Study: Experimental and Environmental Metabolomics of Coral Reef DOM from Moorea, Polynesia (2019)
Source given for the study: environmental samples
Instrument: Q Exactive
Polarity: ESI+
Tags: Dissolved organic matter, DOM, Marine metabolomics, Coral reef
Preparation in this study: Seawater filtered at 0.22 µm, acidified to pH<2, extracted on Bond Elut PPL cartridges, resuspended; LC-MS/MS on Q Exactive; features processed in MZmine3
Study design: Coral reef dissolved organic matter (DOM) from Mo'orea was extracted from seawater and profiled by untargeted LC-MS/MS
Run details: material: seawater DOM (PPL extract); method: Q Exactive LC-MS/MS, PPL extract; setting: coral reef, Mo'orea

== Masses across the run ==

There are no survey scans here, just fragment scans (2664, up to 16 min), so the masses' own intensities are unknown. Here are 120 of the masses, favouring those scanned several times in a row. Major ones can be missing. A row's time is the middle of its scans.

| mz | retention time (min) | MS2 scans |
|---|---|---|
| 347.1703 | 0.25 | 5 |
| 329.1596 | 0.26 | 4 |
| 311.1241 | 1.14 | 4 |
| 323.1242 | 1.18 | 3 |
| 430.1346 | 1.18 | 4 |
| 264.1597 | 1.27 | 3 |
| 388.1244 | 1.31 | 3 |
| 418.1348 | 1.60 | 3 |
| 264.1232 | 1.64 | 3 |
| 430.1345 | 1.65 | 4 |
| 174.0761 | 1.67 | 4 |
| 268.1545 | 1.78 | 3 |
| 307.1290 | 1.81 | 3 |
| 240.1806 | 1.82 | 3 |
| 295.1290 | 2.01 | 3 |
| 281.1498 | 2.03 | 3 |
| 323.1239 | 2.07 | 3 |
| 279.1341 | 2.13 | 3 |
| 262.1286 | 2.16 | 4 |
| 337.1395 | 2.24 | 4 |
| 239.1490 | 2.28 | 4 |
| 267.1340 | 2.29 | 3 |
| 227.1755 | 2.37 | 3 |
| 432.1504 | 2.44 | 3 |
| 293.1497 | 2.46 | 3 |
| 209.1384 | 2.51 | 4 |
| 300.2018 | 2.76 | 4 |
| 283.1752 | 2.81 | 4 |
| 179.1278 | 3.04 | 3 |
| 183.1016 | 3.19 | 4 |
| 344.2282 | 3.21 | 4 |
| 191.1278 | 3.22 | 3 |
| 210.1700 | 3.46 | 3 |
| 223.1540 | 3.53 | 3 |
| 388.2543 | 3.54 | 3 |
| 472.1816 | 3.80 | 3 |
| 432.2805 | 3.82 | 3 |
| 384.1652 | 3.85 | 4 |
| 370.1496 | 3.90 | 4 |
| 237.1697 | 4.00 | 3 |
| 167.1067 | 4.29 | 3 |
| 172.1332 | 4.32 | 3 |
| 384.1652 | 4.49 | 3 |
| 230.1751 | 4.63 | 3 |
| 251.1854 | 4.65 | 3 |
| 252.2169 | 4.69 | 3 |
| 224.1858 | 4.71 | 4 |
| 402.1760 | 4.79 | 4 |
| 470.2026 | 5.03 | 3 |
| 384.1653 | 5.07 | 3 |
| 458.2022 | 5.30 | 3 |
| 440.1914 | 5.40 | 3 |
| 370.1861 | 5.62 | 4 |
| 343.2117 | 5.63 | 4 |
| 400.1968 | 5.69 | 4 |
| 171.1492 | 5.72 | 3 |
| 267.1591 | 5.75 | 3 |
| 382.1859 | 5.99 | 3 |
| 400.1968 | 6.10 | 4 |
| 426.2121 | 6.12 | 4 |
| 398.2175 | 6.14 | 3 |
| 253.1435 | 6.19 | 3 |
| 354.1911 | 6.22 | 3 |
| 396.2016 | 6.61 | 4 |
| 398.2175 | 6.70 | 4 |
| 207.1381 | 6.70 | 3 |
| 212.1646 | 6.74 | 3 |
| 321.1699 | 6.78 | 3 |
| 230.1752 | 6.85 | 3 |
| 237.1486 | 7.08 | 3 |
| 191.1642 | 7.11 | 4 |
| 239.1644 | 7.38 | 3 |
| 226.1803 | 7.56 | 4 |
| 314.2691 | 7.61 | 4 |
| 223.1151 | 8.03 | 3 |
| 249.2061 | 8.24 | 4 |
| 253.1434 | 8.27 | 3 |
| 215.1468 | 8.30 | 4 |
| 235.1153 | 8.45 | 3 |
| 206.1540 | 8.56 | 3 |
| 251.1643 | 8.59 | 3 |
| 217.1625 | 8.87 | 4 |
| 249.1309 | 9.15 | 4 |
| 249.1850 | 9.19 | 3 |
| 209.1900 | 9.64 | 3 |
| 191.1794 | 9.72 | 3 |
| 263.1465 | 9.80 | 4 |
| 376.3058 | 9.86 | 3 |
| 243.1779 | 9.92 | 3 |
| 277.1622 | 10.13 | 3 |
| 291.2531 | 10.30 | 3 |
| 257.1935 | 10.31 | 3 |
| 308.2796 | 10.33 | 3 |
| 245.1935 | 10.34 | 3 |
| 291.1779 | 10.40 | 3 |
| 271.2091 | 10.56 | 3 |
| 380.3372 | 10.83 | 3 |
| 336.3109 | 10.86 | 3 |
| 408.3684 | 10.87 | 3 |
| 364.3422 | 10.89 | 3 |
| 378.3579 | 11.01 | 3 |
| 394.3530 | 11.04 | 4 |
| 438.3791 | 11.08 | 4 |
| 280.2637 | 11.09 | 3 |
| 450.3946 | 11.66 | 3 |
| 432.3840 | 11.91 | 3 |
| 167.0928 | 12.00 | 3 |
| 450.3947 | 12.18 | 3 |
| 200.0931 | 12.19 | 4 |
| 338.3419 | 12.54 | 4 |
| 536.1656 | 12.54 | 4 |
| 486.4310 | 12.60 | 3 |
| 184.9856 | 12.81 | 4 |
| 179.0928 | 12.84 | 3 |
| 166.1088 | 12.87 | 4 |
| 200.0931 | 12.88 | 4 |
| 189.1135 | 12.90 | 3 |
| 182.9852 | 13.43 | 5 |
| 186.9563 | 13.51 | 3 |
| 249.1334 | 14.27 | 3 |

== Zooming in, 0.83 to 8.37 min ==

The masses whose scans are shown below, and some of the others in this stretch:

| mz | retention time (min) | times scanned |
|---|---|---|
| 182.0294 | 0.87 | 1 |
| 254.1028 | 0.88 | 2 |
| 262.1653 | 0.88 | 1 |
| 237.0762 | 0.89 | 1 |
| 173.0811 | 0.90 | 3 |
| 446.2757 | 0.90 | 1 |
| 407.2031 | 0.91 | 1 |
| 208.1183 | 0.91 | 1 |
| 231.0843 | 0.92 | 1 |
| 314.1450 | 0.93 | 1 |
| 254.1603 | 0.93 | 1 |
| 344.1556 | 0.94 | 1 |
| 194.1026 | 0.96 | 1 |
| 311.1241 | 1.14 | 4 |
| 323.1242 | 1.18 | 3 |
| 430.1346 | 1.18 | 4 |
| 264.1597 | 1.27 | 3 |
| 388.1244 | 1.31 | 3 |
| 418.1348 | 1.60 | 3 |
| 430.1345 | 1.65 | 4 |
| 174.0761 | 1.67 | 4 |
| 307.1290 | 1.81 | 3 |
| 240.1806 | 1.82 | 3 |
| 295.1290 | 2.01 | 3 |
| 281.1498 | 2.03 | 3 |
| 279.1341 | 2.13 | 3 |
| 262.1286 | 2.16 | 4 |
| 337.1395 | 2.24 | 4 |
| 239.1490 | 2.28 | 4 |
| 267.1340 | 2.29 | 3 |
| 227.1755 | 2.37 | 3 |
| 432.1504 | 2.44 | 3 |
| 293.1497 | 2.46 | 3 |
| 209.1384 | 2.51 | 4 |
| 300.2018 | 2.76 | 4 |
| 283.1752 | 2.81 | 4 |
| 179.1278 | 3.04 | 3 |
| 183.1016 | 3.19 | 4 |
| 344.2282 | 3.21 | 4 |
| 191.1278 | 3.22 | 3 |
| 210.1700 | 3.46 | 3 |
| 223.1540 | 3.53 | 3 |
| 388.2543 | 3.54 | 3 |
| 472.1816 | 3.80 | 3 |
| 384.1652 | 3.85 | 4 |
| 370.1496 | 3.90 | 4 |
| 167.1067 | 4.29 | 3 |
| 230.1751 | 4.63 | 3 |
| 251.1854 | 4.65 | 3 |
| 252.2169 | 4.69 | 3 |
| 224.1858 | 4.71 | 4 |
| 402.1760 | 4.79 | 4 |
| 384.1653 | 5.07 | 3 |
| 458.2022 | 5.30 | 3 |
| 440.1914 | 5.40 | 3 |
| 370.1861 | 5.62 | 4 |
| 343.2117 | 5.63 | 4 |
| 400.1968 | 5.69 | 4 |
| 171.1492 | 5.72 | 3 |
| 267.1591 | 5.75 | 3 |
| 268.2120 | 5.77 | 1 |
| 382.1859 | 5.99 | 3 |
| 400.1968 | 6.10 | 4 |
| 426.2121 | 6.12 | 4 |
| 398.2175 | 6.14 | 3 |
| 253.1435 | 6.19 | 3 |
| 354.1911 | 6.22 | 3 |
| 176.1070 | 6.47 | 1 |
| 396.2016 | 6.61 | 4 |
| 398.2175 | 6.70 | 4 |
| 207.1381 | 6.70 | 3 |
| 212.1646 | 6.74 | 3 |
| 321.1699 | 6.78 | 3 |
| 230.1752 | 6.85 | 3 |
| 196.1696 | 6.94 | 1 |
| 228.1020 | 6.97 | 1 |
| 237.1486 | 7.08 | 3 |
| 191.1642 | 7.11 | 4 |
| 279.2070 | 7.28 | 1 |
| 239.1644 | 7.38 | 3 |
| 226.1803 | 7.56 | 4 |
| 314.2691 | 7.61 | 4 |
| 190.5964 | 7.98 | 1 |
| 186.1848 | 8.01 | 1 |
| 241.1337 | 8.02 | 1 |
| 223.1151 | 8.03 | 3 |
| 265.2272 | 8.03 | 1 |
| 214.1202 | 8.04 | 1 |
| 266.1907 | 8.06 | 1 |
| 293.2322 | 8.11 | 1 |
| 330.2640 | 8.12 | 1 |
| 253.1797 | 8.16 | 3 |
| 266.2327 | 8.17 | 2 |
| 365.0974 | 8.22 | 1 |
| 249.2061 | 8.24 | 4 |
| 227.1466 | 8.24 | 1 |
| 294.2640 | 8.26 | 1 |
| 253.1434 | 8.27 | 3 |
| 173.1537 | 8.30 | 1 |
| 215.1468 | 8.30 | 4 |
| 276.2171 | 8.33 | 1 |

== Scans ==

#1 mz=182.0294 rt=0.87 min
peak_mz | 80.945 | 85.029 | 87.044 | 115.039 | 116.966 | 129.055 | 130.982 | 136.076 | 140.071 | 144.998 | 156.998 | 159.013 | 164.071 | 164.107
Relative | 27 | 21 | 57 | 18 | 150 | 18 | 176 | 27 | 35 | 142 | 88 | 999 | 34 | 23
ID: Likely inorganic or metal-containing ion. A better scan would help confirm this. Estimated probability 0.78.

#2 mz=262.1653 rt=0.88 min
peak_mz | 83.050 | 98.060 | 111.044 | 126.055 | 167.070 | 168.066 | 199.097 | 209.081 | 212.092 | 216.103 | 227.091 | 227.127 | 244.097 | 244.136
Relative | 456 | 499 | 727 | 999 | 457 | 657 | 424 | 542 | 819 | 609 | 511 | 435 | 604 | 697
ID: Tentative composition C12H24NO5+. A better scan would help confirm this.

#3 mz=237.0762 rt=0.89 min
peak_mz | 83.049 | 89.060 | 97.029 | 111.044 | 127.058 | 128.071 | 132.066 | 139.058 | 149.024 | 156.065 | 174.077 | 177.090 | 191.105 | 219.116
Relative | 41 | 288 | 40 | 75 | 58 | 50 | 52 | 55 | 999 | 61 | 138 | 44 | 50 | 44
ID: Tentative composition C12H13O5+. Estimated probability 0.65.
Peak formulas, by exact mass:
- 83.049 C5H7O+ (loss of C7H6O4)
- 89.060 C4H9O2+ (loss of C8H4O3)
- 97.029 C5H5O2+ (loss of C7H8O3)
- 111.044 C6H7O2+ (loss of C6H6O3)
- 149.024 C8H5O3+ (loss of C4H8O2)

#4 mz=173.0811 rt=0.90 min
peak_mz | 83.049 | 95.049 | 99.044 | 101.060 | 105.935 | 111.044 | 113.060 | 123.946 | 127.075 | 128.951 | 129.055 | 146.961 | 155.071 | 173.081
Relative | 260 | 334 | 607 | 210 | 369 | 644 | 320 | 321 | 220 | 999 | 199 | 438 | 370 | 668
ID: Ion formula C8H13O4+; adduct and structure open. A better scan would help confirm this. Estimated probability 0.92.
Peak formulas, by exact mass:
- 83.049 C5H7O+ (loss of C3H6O3)
- 95.049 C6H7O+ (loss of C2H6O3)
- 99.044 C5H7O2+ (loss of C3H6O2)
- 101.060 C5H9O2+ (loss of C3H4O2)
- 111.044 C6H7O2+ (loss of C2H6O2)
- 113.060 C6H9O2+ (loss of C2H4O2)
- 127.075 C7H11O2+ (loss of CH2O2)
- 129.055 C6H9O3+ (loss of C2H4O)
- 155.071 C8H11O3+ (loss of H2O)
- 173.081 precursor

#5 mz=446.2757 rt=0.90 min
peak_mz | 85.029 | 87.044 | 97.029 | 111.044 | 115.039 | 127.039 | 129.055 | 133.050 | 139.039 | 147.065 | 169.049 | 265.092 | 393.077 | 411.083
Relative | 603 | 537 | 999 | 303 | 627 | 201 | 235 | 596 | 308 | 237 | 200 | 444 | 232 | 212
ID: Tentative composition C22H40NO8+. A better scan would help confirm this. Estimated probability 0.66.
Peak formulas, by exact mass:
- 85.029 C4H5O2+
- 87.044 C4H7O2+
- 97.029 C5H5O2+
- 111.044 C6H7O2+
- 115.039 C5H7O3+
- 127.039 C6H7O3+
- 129.055 C6H9O3+
- 133.050 C5H9O4+
- 139.039 C7H7O3+
- 147.065 C6H11O4+
- 169.049 C8H9O4+
- 265.092 C10H17O8+ (loss of C12H23N)

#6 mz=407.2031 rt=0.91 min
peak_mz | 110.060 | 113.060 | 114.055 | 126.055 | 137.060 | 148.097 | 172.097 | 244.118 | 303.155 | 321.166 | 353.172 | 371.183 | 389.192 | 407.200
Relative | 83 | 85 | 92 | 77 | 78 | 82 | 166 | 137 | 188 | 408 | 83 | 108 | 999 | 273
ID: Neutral losses: H2O to 389.192, 2 H2O to 371.183. Formula candidates: C17H31N2O9+ 0.74. If right, neutral C17H30N2O9, [M+H]+. Under C17H31N2O9+: fragments: 389.192 C17H29N2O8+, 353.172 C17H25N2O6+, 321.166 C13H25N2O7+, 303.155 C13H23N2O6+, 244.118 C11H18NO5+, 172.097 C8H14NO3+, 148.097 C6H14NO3+, 137.060 C8H9O2+, 126.055 C6H8NO2+, 114.055 C5H8NO2+, 113.060 C6H9O2+, 110.060 C6H8NO+. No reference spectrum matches.

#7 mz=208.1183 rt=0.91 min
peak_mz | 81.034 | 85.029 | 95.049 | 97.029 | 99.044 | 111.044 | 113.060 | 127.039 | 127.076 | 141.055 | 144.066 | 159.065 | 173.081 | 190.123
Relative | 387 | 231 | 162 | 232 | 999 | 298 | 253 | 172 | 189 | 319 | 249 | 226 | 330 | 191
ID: Ion formula C8H18NO5+; adduct and structure open. Estimated probability 1.00.
Peak formulas, by exact mass:
- 81.034 C5H5O+
- 85.029 C4H5O2+
- 95.049 C6H7O+
- 97.029 C5H5O2+
- 99.044 C5H7O2+
- 111.044 C6H7O2+
- 113.060 C6H9O2+
- 127.039 C6H7O3+
- 127.076 C7H11O2+
- 141.055 C7H9O3+
- 159.065 C7H11O4+
- 173.081 C8H13O4+ (loss of H2O + NH3)

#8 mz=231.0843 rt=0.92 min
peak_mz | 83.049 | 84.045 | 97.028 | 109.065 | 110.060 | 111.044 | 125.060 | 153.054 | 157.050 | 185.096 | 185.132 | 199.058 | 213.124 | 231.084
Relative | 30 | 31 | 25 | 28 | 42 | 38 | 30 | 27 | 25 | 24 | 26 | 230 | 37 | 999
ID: Ion C8H16NaO6+, likely [M+Na]+ of C8H16O6; structure open. A better scan would help confirm this. Estimated probability 0.90.
Peak formulas, by exact mass:
- 83.049 C5H7O+
- 97.028 C5H5O2+
- 109.065 C7H9O+
- 111.044 C6H7O2+
- 125.060 C7H9O2+
- 153.054 C8H9O3+
- 157.050 C7H9O4+
- 199.058 C7H12NaO5+ (loss of CH4O)
- 231.084 precursor

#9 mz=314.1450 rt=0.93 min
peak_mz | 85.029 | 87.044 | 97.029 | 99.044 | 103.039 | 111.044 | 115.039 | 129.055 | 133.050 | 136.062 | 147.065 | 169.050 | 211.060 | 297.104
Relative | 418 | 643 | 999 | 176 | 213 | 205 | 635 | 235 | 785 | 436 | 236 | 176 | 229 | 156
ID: Ion C11H24NO9+, likely [M+NH4]+ of C11H20O9; structure open. Estimated probability 0.97.
Peak formulas, by exact mass:
- 85.029 C4H5O2+
- 87.044 C4H7O2+
- 97.029 C5H5O2+
- 99.044 C5H7O2+
- 103.039 C4H7O3+
- 111.044 C6H7O2+
- 115.039 C5H7O3+
- 129.055 C6H9O3+
- 133.050 C5H9O4+ (loss of C6H15NO5)
- 147.065 C6H11O4+ (loss of C5H13NO5)
- 169.050 C8H9O4+
- 211.060 C10H11O5+

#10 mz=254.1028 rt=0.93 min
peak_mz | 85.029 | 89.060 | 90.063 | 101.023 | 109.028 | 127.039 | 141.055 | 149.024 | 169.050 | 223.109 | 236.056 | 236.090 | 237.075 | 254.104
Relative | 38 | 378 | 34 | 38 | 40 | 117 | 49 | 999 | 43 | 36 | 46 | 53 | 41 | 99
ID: Ion formula C12H16NO5+; adduct and structure open. Estimated probability 0.99.
Peak formulas, by exact mass:
- 89.060 C4H9O2+ (loss of C8H7NO3)
- 127.039 C6H7O3+ (loss of C6H9NO2)
- 141.055 C7H9O3+ (loss of C5H7NO2)
- 149.024 C8H5O3+ (loss of C4H11NO2)
- 169.050 C8H9O4+ (loss of C4H7NO)
- 254.104 precursor
Structure candidates for C12H12O5 [M+NH4]+, most likely first:
- 0.23 O=C1OCCOCCOC(=O)c2ccccc21
- 0.77 other

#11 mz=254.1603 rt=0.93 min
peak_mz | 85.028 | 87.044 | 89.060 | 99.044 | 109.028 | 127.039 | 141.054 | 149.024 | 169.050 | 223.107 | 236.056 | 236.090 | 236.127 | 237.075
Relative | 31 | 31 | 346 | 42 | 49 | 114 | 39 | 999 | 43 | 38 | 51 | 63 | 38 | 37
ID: Tentative composition C10H24NO6+. A better scan would help confirm this.

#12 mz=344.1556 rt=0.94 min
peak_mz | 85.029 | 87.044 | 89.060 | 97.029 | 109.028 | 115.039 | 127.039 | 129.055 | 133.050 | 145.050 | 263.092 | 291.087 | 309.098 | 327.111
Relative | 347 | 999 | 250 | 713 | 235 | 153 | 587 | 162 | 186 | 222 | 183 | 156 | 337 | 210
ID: Ion C12H26NO10+, likely [M+NH4]+ of C12H22O10; structure open. Estimated probability 0.97.
Peak formulas, by exact mass:
- 85.029 C4H5O2+
- 87.044 C4H7O2+
- 89.060 C4H9O2+
- 97.029 C5H5O2+
- 109.028 C6H5O2+
- 115.039 C5H7O3+
- 127.039 C6H7O3+
- 129.055 C6H9O3+
- 133.050 C5H9O4+
- 145.050 C6H9O4+

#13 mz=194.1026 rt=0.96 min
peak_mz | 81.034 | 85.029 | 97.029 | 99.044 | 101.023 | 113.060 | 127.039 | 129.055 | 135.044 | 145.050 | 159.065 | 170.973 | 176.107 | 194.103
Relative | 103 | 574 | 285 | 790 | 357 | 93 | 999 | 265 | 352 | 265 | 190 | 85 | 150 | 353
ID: Ion C7H16NO5+, likely [M+NH4]+ of C7H12O5; structure open. Estimated probability 0.98.
Peak formulas, by exact mass:
- 81.034 C5H5O+
- 85.029 C4H5O2+
- 97.029 C5H5O2+
- 99.044 C5H7O2+
- 101.023 C4H5O3+
- 113.060 C6H9O2+
- 127.039 C6H7O3+
- 129.055 C6H9O3+
- 145.050 C6H9O4+
- 159.065 C7H11O4+ (loss of H2O + NH3)
- 194.103 precursor

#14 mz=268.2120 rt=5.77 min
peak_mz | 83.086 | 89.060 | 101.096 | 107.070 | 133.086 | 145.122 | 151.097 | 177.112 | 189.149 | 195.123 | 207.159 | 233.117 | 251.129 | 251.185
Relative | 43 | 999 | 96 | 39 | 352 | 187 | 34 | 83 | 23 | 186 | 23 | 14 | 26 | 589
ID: Tetraethyleneglycol monobutyl ether, CCCCOCCOCCOCCOCCO; C12H26O5, [M+NH4]+. No standard was run. Estimated probability 0.92.
Peak formulas, by exact mass:
- 83.086 C6H11+
- 89.060 C4H9O2+ (*CCOCCO)
- 101.096 C6H13O+ (*CCOCCCC)
- 133.086 C6H13O3+ (*CCOCCOCCO)
- 145.122 C8H17O2+ (*CCOCCOCCCC)
- 195.123 C8H19O5+ (*OCCOCCOCCOCCO)
- 251.185 C12H27O5+ (loss of NH3)
Structure candidates for C12H26O5 [M+NH4]+, most likely first:
- 0.92 Tetraethyleneglycol monobutyl ether, CCCCOCCOCCOCCOCCO
- 0.08 other

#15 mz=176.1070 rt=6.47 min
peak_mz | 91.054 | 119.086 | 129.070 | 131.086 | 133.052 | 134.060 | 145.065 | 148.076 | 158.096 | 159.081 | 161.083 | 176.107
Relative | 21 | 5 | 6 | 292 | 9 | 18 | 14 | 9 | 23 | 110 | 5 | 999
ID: Ion formula C11H14NO+; adduct and structure open. Estimated probability 1.00.
Peak formulas, by exact mass:
- 91.054 C7H7+ (loss of C4H7NO)
- 131.086 C10H11+ (loss of CH3NO)
- 134.060 C8H8NO+ (loss of C3H6)
- 145.065 C10H9O+ (loss of CH5N)
- 158.096 C11H12N+ (loss of H2O)
- 159.081 C11H11O+ (loss of NH3)
- 176.107 precursor

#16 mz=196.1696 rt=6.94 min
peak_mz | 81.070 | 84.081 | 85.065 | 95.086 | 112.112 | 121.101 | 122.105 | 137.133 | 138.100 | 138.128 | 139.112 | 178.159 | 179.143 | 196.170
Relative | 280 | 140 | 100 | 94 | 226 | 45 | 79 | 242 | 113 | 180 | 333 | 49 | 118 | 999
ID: Ion formula C12H22NO+; adduct and structure open. Estimated probability 0.99.
Peak formulas, by exact mass:
- 81.070 C6H9+ (loss of C6H13NO)
- 84.081 C5H10N+ (loss of C7H12O)
- 85.065 C5H9O+ (loss of C7H13N)
- 95.086 C7H11+ (loss of C5H11NO)
- 112.112 C7H14N+ (loss of C5H8O)
- 121.101 C9H13+ (loss of C3H9NO)
- 137.133 C10H17+ (loss of C2H5NO)
- 138.128 C9H16N+ (loss of C3H6O)
- 139.112 C9H15O+ (loss of C3H7N)
- 178.159 C12H20N+ (loss of H2O)
- 179.143 C12H19O+ (loss of NH3)
- 196.170 precursor

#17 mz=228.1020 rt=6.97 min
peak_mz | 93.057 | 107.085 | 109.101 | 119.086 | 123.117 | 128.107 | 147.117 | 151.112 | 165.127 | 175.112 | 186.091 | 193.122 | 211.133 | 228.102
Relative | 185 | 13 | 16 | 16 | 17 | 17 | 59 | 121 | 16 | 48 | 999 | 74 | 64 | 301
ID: Ion C14H14NO2+, likely [M+H]+ of C14H13NO2; structure open. Estimated probability 0.96.
Peak formulas, by exact mass:
- 93.057 C6H7N+•
- 186.091 C12H12NO+ (loss of C2H2O)
- 228.102 precursor
Structure candidates for C14H13NO2 [M+H]+, most likely first:
- 0.34 N-(4-phenoxyphenyl)acetamide, CC(=O)Nc1ccc(Oc2ccccc2)cc1
- 0.04 N-(2-phenoxyphenyl)acetamide, CC(=O)Nc1ccccc1Oc1ccccc1
- 0.62 other

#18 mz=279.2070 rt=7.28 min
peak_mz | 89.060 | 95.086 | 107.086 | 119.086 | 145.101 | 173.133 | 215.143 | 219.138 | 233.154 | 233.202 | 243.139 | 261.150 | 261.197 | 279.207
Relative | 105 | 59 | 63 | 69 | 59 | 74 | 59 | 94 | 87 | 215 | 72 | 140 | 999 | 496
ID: Ion C16H27N2O2+, likely [M+H]+ of C16H26N2O2; structure open. Estimated probability 0.84.
Peak formulas, by exact mass:
- 95.086 C7H11+ (loss of C9H16N2O2)
- 107.086 C8H11+ (loss of C8H16N2O2)
- 119.086 C9H11+ (loss of C7H16N2O2)
- 145.101 C11H13+ (loss of C5H14N2O2)
- 173.133 C13H17+ (loss of C3H10N2O2)
- 215.143 C15H19O+
- 219.138 C14H19O2+ (loss of C2H8N2)
- 233.154 C15H21O2+ (loss of CH6N2)
- 233.202 C15H25N2+ (loss of CH2O2)
- 261.197 C16H25N2O+ (loss of H2O)
- 279.207 precursor

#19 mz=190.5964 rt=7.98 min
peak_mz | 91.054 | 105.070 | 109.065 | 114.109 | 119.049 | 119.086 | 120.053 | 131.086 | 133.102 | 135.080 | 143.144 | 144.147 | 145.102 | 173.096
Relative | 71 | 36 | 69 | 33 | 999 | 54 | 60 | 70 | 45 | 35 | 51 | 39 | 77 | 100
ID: Formula: undetermined. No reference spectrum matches.

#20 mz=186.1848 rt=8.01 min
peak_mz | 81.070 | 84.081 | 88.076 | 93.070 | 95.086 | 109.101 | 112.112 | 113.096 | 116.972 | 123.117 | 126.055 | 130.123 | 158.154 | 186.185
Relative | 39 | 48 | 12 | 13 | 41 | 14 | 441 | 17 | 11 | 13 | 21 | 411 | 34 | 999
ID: Ion C11H24NO+, likely [M+H]+ of C11H23NO; structure open. Estimated probability 0.85.
Peak formulas, by exact mass:
- 81.070 C6H9+
- 84.081 C5H10N+ (loss of C6H14O)
- 95.086 C7H11+
- 112.112 C7H14N+ (loss of C4H10O)
- 130.123 C7H16NO+ (loss of C4H8)
- 158.154 C9H20NO+ (loss of C2H4)
- 186.185 precursor

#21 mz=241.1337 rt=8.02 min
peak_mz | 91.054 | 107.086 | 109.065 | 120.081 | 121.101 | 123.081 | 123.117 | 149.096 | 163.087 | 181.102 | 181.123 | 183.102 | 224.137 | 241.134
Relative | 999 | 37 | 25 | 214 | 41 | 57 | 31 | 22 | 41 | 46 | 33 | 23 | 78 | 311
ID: Ion C15H17N2O+, likely [M+H]+ of C15H16N2O; structure open. Estimated probability 0.96.
Peak formulas, by exact mass:
- 91.054 C7H7+ (loss of C8H10N2O)
- 120.081 C8H10N+ (loss of C7H7NO)
- 121.101 C9H13+ (loss of C6H4N2O)
- 123.081 C8H11O+ (loss of C7H6N2)
- 163.087 C9H11N2O+ (loss of C6H6)
- 181.102 C14H13+ (loss of CH4N2O)
- 241.134 precursor
Structure candidates for C15H16N2O [M+H]+, most likely first:
- 0.52 1,3-Dibenzylurea, O=C(NCc1ccccc1)NCc1ccccc1
- 0.48 other

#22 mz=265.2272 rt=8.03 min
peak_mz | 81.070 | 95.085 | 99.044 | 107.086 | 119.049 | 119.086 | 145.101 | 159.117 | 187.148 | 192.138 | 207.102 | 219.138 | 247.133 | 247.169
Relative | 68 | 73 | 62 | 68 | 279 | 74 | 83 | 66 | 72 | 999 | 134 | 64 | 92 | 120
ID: Tentative composition C16H29N2O+. The call may need more than this one scan. Estimated probability 0.53.
Peak formulas, by exact mass:
- 81.070 C6H9+ (loss of C10H20N2O)
- 95.085 C7H11+ (loss of C9H18N2O)
- 107.086 C8H11+ (loss of C8H18N2O)
- 119.049 C8H7O+
- 119.086 C9H11+ (loss of C7H18N2O)
- 145.101 C11H13+
- 187.148 C14H19+
- 192.138 C12H18NO+ (loss of C4H11N)

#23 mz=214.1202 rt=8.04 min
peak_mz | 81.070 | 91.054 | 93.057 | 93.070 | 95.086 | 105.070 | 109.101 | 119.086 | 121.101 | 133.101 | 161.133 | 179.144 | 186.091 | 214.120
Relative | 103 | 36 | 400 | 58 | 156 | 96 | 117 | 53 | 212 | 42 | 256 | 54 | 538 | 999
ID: Ion C12H17NNaO+, likely [M+Na]+ of C12H17NO; structure open. Estimated probability 0.71.
Peak formulas, by exact mass:
- 81.070 C6H9+ (loss of C6H8NNaO)
- 91.054 C7H7+ (loss of C5H10NNaO)
- 93.057 C6H7N+•
- 93.070 C7H9+ (loss of C5H8NNaO)
- 95.086 C7H11+ (loss of C5H6NNaO)
- 105.070 C8H9+ (loss of C4H8NNaO)
- 109.101 C8H13+ (loss of C4H4NNaO)
- 119.086 C9H11+ (loss of C3H6NNaO)
- 121.101 C9H13+ (loss of C3H4NNaO)
- 133.101 C10H13+ (loss of C2H4NNaO)
- 161.133 C12H17+ (loss of NNaO)
- 214.120 precursor

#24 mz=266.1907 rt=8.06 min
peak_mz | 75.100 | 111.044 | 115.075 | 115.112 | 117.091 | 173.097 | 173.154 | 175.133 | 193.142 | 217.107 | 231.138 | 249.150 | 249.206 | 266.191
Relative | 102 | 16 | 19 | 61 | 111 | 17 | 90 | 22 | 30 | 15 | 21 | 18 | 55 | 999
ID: Small ions: 173.154 C10H21O2+, 117.091 C6H13O2+, 115.112 C7H15O+. Formula: undetermined. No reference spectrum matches.

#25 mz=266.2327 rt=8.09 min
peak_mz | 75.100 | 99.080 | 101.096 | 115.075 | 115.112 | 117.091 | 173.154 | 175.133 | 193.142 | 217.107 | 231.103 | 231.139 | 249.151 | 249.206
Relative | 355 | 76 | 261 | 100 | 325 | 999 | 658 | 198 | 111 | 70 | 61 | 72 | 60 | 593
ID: [M+NH4]+ of C13H28O4; a weak lead is Tri(propylene glycol) butyl ether, CCCCOCC(C)OCC(C)OCC(C)O or something close to it. Estimated probability 0.55.
Peak formulas, by exact mass:
- 99.080 C6H11O+
- 101.096 C6H13O+
- 115.075 C6H11O2+
- 115.112 C7H15O+
- 117.091 C6H13O2+
- 173.154 C10H21O2+
- 249.206 C13H29O4+ (loss of NH3)

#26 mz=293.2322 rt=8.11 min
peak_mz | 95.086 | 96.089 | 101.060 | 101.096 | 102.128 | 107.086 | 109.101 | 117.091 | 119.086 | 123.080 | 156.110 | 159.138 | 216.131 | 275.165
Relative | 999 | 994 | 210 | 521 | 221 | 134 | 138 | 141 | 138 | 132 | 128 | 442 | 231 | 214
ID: Ion C15H33O5+, likely [M+H]+ of C15H32O5; structure open. A better scan would help confirm this. Estimated probability 0.89.
Peak formulas, by exact mass:
- 95.086 C7H11+
- 101.060 C5H9O2+
- 101.096 C6H13O+ (loss of C9H20O4)
- 107.086 C8H11+
- 109.101 C8H13+
- 117.091 C6H13O2+ (loss of C9H20O3)
- 119.086 C9H11+
- 123.080 C8H11O+
- 159.138 C9H19O2+ (loss of C6H14O3)

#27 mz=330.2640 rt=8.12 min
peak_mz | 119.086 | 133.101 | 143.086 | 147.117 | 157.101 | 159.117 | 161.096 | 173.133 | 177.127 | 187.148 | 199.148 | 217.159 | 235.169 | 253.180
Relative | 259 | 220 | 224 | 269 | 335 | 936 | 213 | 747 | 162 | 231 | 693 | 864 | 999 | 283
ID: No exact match. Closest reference: 12-Hydroxy-6-epi-albrassitriol, CC1(C)CCCC2(C)C1C(O)C=C(CO)C2(O)CO ([M+NH4]+ 288.2169), shifted by +42.0470 (+C3H6). (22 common, 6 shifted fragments) That gives C18H32O4 ([M+NH4]+). The link is tentative.
Peak formulas, by exact mass:
- 119.086 C9H11+
- 133.101 C10H13+
- 143.086 C11H11+
- 147.117 C11H15+
- 157.101 C12H13+
- 159.117 C12H15+
- 161.096 C11H13O+
- 173.133 C13H17+
- 177.127 C12H17O+
- 199.148 C15H19+
- 217.159 C15H21O+
- 235.169 C15H23O2+

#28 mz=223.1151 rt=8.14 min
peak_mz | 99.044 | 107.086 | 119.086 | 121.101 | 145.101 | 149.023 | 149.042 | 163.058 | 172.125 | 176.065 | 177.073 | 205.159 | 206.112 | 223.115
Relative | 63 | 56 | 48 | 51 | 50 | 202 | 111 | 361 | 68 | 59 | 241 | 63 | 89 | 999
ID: Ion formula C13H19OS+; adduct and structure open. A better scan would help confirm this. Estimated probability 0.95.
Peak formulas, by exact mass:
- 107.086 C8H11+ (loss of C5H8OS)
- 119.086 C9H11+ (loss of C4H8OS)
- 121.101 C9H13+ (loss of C4H6OS)
- 145.101 C11H13+ (loss of C2H6OS)
- 149.042 C9H9S+ (loss of C4H10O)
- 163.058 C10H11S+ (loss of C3H8O)
- 172.125 C13H16+•
- 176.065 C11H12S+•
- 177.073 C11H13S+ (loss of C2H6O)
- 206.112 C13H18S+•
- 223.115 precursor

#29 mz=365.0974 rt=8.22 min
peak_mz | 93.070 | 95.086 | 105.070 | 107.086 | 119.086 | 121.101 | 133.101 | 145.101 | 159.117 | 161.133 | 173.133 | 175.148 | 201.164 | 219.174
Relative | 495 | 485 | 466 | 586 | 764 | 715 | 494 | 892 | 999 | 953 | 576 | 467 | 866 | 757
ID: Small ions: 161.133 C12H17+, 159.117 C12H15+, 145.101 C11H13+, 133.101 C10H13+, 121.101 C9H13+, 119.086 C9H11+, 107.086 C8H11+, 105.070 C8H9+, 95.086 C7H11+, 93.070 C7H9+. Formula candidates: C19H22ClO3S+ 0.44; C16H17N2O8+ 0.19. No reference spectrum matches.

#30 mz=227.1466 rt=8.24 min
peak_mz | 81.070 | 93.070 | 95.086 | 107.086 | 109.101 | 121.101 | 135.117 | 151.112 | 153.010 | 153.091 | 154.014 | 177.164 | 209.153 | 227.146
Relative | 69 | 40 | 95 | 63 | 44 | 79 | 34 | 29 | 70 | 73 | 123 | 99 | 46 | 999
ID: Ion C13H23OS+, likely [M+H]+ of C13H22OS; structure open. Estimated probability 0.82.
Peak formulas, by exact mass:
- 81.070 C6H9+ (loss of C7H14OS)
- 93.070 C7H9+ (loss of C6H14OS)
- 95.086 C7H11+ (loss of C6H12OS)
- 107.086 C8H11+ (loss of C5H12OS)
- 109.101 C8H13+ (loss of C5H10OS)
- 121.101 C9H13+ (loss of C4H10OS)
- 135.117 C10H15+ (loss of C3H8OS)
- 151.112 C10H15O+ (loss of C3H8S)
- 177.164 C13H21+ (loss of H2OS)
- 227.146 precursor

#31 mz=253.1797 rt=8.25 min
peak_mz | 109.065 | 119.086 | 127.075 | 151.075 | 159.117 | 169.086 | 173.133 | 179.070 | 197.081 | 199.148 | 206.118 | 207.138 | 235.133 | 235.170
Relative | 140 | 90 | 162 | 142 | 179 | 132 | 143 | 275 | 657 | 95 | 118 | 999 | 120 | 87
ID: Ion C15H25O3+, likely [M+H]+ of C15H24O3; structure open. Estimated probability 0.81.
Peak formulas, by exact mass:
- 109.065 C7H9O+ (loss of C8H16O2)
- 119.086 C9H11+ (loss of C6H14O3)
- 127.075 C7H11O2+ (loss of C8H14O)
- 151.075 C9H11O2+ (loss of C6H14O)
- 159.117 C12H15+
- 169.086 C9H13O3+ (loss of C6H12)
- 173.133 C13H17+
- 199.148 C15H19+ (loss of 3 H2O)
- 207.138 C13H19O2+ (loss of C2H6O)
- 235.170 C15H23O2+ (loss of H2O)

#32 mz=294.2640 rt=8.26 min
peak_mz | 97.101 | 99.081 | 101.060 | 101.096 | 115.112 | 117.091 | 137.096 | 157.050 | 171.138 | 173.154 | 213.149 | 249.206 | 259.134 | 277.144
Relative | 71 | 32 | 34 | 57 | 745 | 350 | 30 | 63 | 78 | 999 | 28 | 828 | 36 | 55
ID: Ion C15H36NO4+, likely [M+NH4]+ of C15H32O4; structure open. Estimated probability 0.90.
Peak formulas, by exact mass:
- 97.101 C7H13+
- 101.096 C6H13O+
- 115.112 C7H15O+
- 117.091 C6H13O2+
- 249.206 C13H29O4+ (loss of C2H7N)
Structure candidates for C15H32O4 [M+NH4]+, most likely first:
- 0.11 1-[2-[2-(2-ethoxypropoxy)propoxy]propoxy]butane, CCCCOCC(C)OCC(C)OCC(C)OCC
- 0.89 other

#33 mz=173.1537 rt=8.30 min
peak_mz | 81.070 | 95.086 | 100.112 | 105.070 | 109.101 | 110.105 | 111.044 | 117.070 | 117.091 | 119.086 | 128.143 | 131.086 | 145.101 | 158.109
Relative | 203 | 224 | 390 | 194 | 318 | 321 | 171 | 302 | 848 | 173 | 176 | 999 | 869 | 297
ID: Neutral losses: C4H8 to 117.091. Small ions: 128.143 C8H18N+, 117.091 C6H13O2+, 100.112 C6H14N+. Formula: undetermined. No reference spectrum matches.

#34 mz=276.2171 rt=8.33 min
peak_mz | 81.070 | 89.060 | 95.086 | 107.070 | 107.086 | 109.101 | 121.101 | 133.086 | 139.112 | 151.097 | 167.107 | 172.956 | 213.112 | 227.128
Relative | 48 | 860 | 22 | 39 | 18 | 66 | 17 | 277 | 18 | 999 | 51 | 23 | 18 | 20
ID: Tentative composition C14H30NO4+. Estimated probability 0.83.
Peak formulas, by exact mass:
- 81.070 C6H9+
- 109.101 C8H13+
- 151.097 C6H15O4+ (loss of C8H15N)
Structure candidates for C14H26O4 [M+NH4]+, most likely first:
- 0.17 2-[2-(2-octa-2,7-dienoxyethoxy)ethoxy]ethanol, C=CCCCC=CCOCCOCCOCCO
- 0.83 other

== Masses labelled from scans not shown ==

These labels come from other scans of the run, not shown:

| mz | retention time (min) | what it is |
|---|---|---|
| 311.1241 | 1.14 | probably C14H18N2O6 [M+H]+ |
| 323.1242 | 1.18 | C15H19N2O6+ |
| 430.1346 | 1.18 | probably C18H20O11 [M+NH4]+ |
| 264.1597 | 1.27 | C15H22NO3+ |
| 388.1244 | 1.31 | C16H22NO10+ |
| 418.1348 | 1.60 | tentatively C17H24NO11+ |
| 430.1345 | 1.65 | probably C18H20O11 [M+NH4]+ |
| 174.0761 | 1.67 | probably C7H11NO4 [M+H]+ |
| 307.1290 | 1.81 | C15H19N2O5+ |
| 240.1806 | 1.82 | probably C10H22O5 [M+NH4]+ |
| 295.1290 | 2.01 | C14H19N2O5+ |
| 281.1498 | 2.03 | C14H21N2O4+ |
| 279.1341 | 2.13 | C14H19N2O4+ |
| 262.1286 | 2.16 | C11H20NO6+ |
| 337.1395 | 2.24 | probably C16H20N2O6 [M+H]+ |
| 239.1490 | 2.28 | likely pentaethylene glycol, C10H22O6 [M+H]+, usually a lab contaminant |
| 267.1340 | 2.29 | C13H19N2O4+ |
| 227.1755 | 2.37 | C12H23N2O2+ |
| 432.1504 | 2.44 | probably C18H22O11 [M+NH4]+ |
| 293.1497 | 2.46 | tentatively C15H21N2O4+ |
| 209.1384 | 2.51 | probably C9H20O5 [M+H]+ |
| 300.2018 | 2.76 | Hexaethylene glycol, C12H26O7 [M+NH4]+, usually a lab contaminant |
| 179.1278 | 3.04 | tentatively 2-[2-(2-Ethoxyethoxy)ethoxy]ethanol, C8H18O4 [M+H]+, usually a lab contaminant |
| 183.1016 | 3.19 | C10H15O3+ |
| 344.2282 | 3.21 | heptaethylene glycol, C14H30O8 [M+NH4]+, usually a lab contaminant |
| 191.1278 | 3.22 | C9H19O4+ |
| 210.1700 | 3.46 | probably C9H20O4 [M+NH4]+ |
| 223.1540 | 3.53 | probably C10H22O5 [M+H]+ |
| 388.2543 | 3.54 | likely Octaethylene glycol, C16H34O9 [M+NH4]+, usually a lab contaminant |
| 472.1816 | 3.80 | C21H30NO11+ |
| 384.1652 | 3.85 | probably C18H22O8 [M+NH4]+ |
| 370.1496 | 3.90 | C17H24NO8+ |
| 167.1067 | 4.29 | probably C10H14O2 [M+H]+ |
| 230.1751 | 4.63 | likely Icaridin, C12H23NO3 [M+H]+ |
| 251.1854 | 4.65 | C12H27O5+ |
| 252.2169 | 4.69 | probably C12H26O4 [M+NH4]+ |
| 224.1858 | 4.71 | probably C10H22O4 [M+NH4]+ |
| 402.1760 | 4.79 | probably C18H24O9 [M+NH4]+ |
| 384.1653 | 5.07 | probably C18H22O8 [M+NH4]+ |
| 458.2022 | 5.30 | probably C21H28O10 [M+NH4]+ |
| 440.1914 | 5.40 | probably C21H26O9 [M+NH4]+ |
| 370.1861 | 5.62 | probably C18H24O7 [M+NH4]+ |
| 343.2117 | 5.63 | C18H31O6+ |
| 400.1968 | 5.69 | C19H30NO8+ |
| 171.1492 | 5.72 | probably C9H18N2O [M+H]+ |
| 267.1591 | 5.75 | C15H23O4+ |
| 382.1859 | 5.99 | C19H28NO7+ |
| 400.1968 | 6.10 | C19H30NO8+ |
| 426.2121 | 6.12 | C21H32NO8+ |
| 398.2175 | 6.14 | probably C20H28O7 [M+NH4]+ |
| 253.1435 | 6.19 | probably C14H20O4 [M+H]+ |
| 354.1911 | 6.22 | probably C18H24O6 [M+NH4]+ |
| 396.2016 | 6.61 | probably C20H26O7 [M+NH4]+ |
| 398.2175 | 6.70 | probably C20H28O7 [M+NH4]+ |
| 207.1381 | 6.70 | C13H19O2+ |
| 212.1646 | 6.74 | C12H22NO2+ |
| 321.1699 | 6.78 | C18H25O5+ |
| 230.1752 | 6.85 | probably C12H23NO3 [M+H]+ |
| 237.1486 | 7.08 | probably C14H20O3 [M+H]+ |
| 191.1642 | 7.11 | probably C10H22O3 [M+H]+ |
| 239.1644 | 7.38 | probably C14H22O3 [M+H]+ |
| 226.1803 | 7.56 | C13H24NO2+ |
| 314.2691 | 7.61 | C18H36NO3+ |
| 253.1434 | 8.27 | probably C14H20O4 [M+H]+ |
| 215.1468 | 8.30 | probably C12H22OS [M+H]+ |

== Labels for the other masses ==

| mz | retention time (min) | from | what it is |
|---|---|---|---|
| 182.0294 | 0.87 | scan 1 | probably an inorganic or metal-containing ion |
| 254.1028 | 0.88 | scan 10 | C12H16NO5+ |
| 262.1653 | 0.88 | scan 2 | tentatively C12H24NO5+ |
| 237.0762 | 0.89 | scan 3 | tentatively C12H13O5+ |
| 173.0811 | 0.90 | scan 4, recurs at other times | probably C8H13O4+ (perhaps background, or a peak's tail) |
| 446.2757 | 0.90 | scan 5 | tentatively C22H40NO8+ |
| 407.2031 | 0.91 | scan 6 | unlabelled |
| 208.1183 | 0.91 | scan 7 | C8H18NO5+ |
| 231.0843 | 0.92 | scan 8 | probably C8H16O6 [M+Na]+ |
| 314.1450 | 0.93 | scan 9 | probably C11H20O9 [M+NH4]+ |
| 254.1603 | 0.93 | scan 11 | tentatively C10H24NO6+ |
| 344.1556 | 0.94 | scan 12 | probably C12H22O10 [M+NH4]+ |
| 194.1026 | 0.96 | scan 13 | probably C7H12O5 [M+NH4]+ |
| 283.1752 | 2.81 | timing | probably [M+H]+ of the molecule that gives 300.2018 (Hexaethylene glycol), usually a lab contaminant |
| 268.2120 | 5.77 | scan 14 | Tetraethyleneglycol monobutyl ether, C12H26O5 [M+NH4]+, usually a lab contaminant |
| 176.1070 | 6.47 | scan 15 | C11H14NO+ |
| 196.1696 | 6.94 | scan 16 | C12H22NO+ |
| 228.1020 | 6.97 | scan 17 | probably C14H13NO2 [M+H]+ |
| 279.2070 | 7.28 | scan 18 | probably C16H26N2O2 [M+H]+ |
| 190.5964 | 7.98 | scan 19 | unlabelled |
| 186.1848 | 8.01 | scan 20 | probably C11H23NO [M+H]+ |
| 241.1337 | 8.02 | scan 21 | probably C15H16N2O [M+H]+ |
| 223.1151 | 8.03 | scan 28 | probably C13H19OS+ |
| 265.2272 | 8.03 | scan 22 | tentatively C16H29N2O+ |
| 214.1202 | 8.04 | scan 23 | probably C12H17NO [M+Na]+ |
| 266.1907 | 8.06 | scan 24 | unlabelled |
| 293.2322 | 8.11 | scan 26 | probably C15H32O5 [M+H]+ |
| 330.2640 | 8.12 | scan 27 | probably C18H32O4 [M+NH4]+ |
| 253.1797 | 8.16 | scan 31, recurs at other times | probably C15H24O3 [M+H]+ (perhaps background, or a peak's tail) |
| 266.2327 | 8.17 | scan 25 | tentatively Tri(propylene glycol) butyl ether or an isomer, C13H28O4 [M+NH4]+, usually a lab contaminant |
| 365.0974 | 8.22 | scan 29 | unlabelled |
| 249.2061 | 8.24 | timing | probably [M+H]+ of the molecule that gives 266.2327 (tentatively Tri(propylene glycol) butyl ether or an isomer), usually a lab contaminant |
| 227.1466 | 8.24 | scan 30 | probably C13H22OS [M+H]+ |
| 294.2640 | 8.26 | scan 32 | probably C15H32O4 [M+NH4]+ |
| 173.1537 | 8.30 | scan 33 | unlabelled |
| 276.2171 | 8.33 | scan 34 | tentatively C14H30NO4+ |

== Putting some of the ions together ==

- At 2.76 min, 2 masses probably come from one molecule, Hexaethylene glycol (C12H26O7), usually a lab contaminant: 300.2018 [M+NH4]+ and 283.1752 [M+H]+.
- At 8.17 min, 2 masses probably come from one molecule, tentatively Tri(propylene glycol) butyl ether or an isomer (C13H28O4), usually a lab contaminant: 266.2327 [M+NH4]+ and 249.2061 [M+H]+.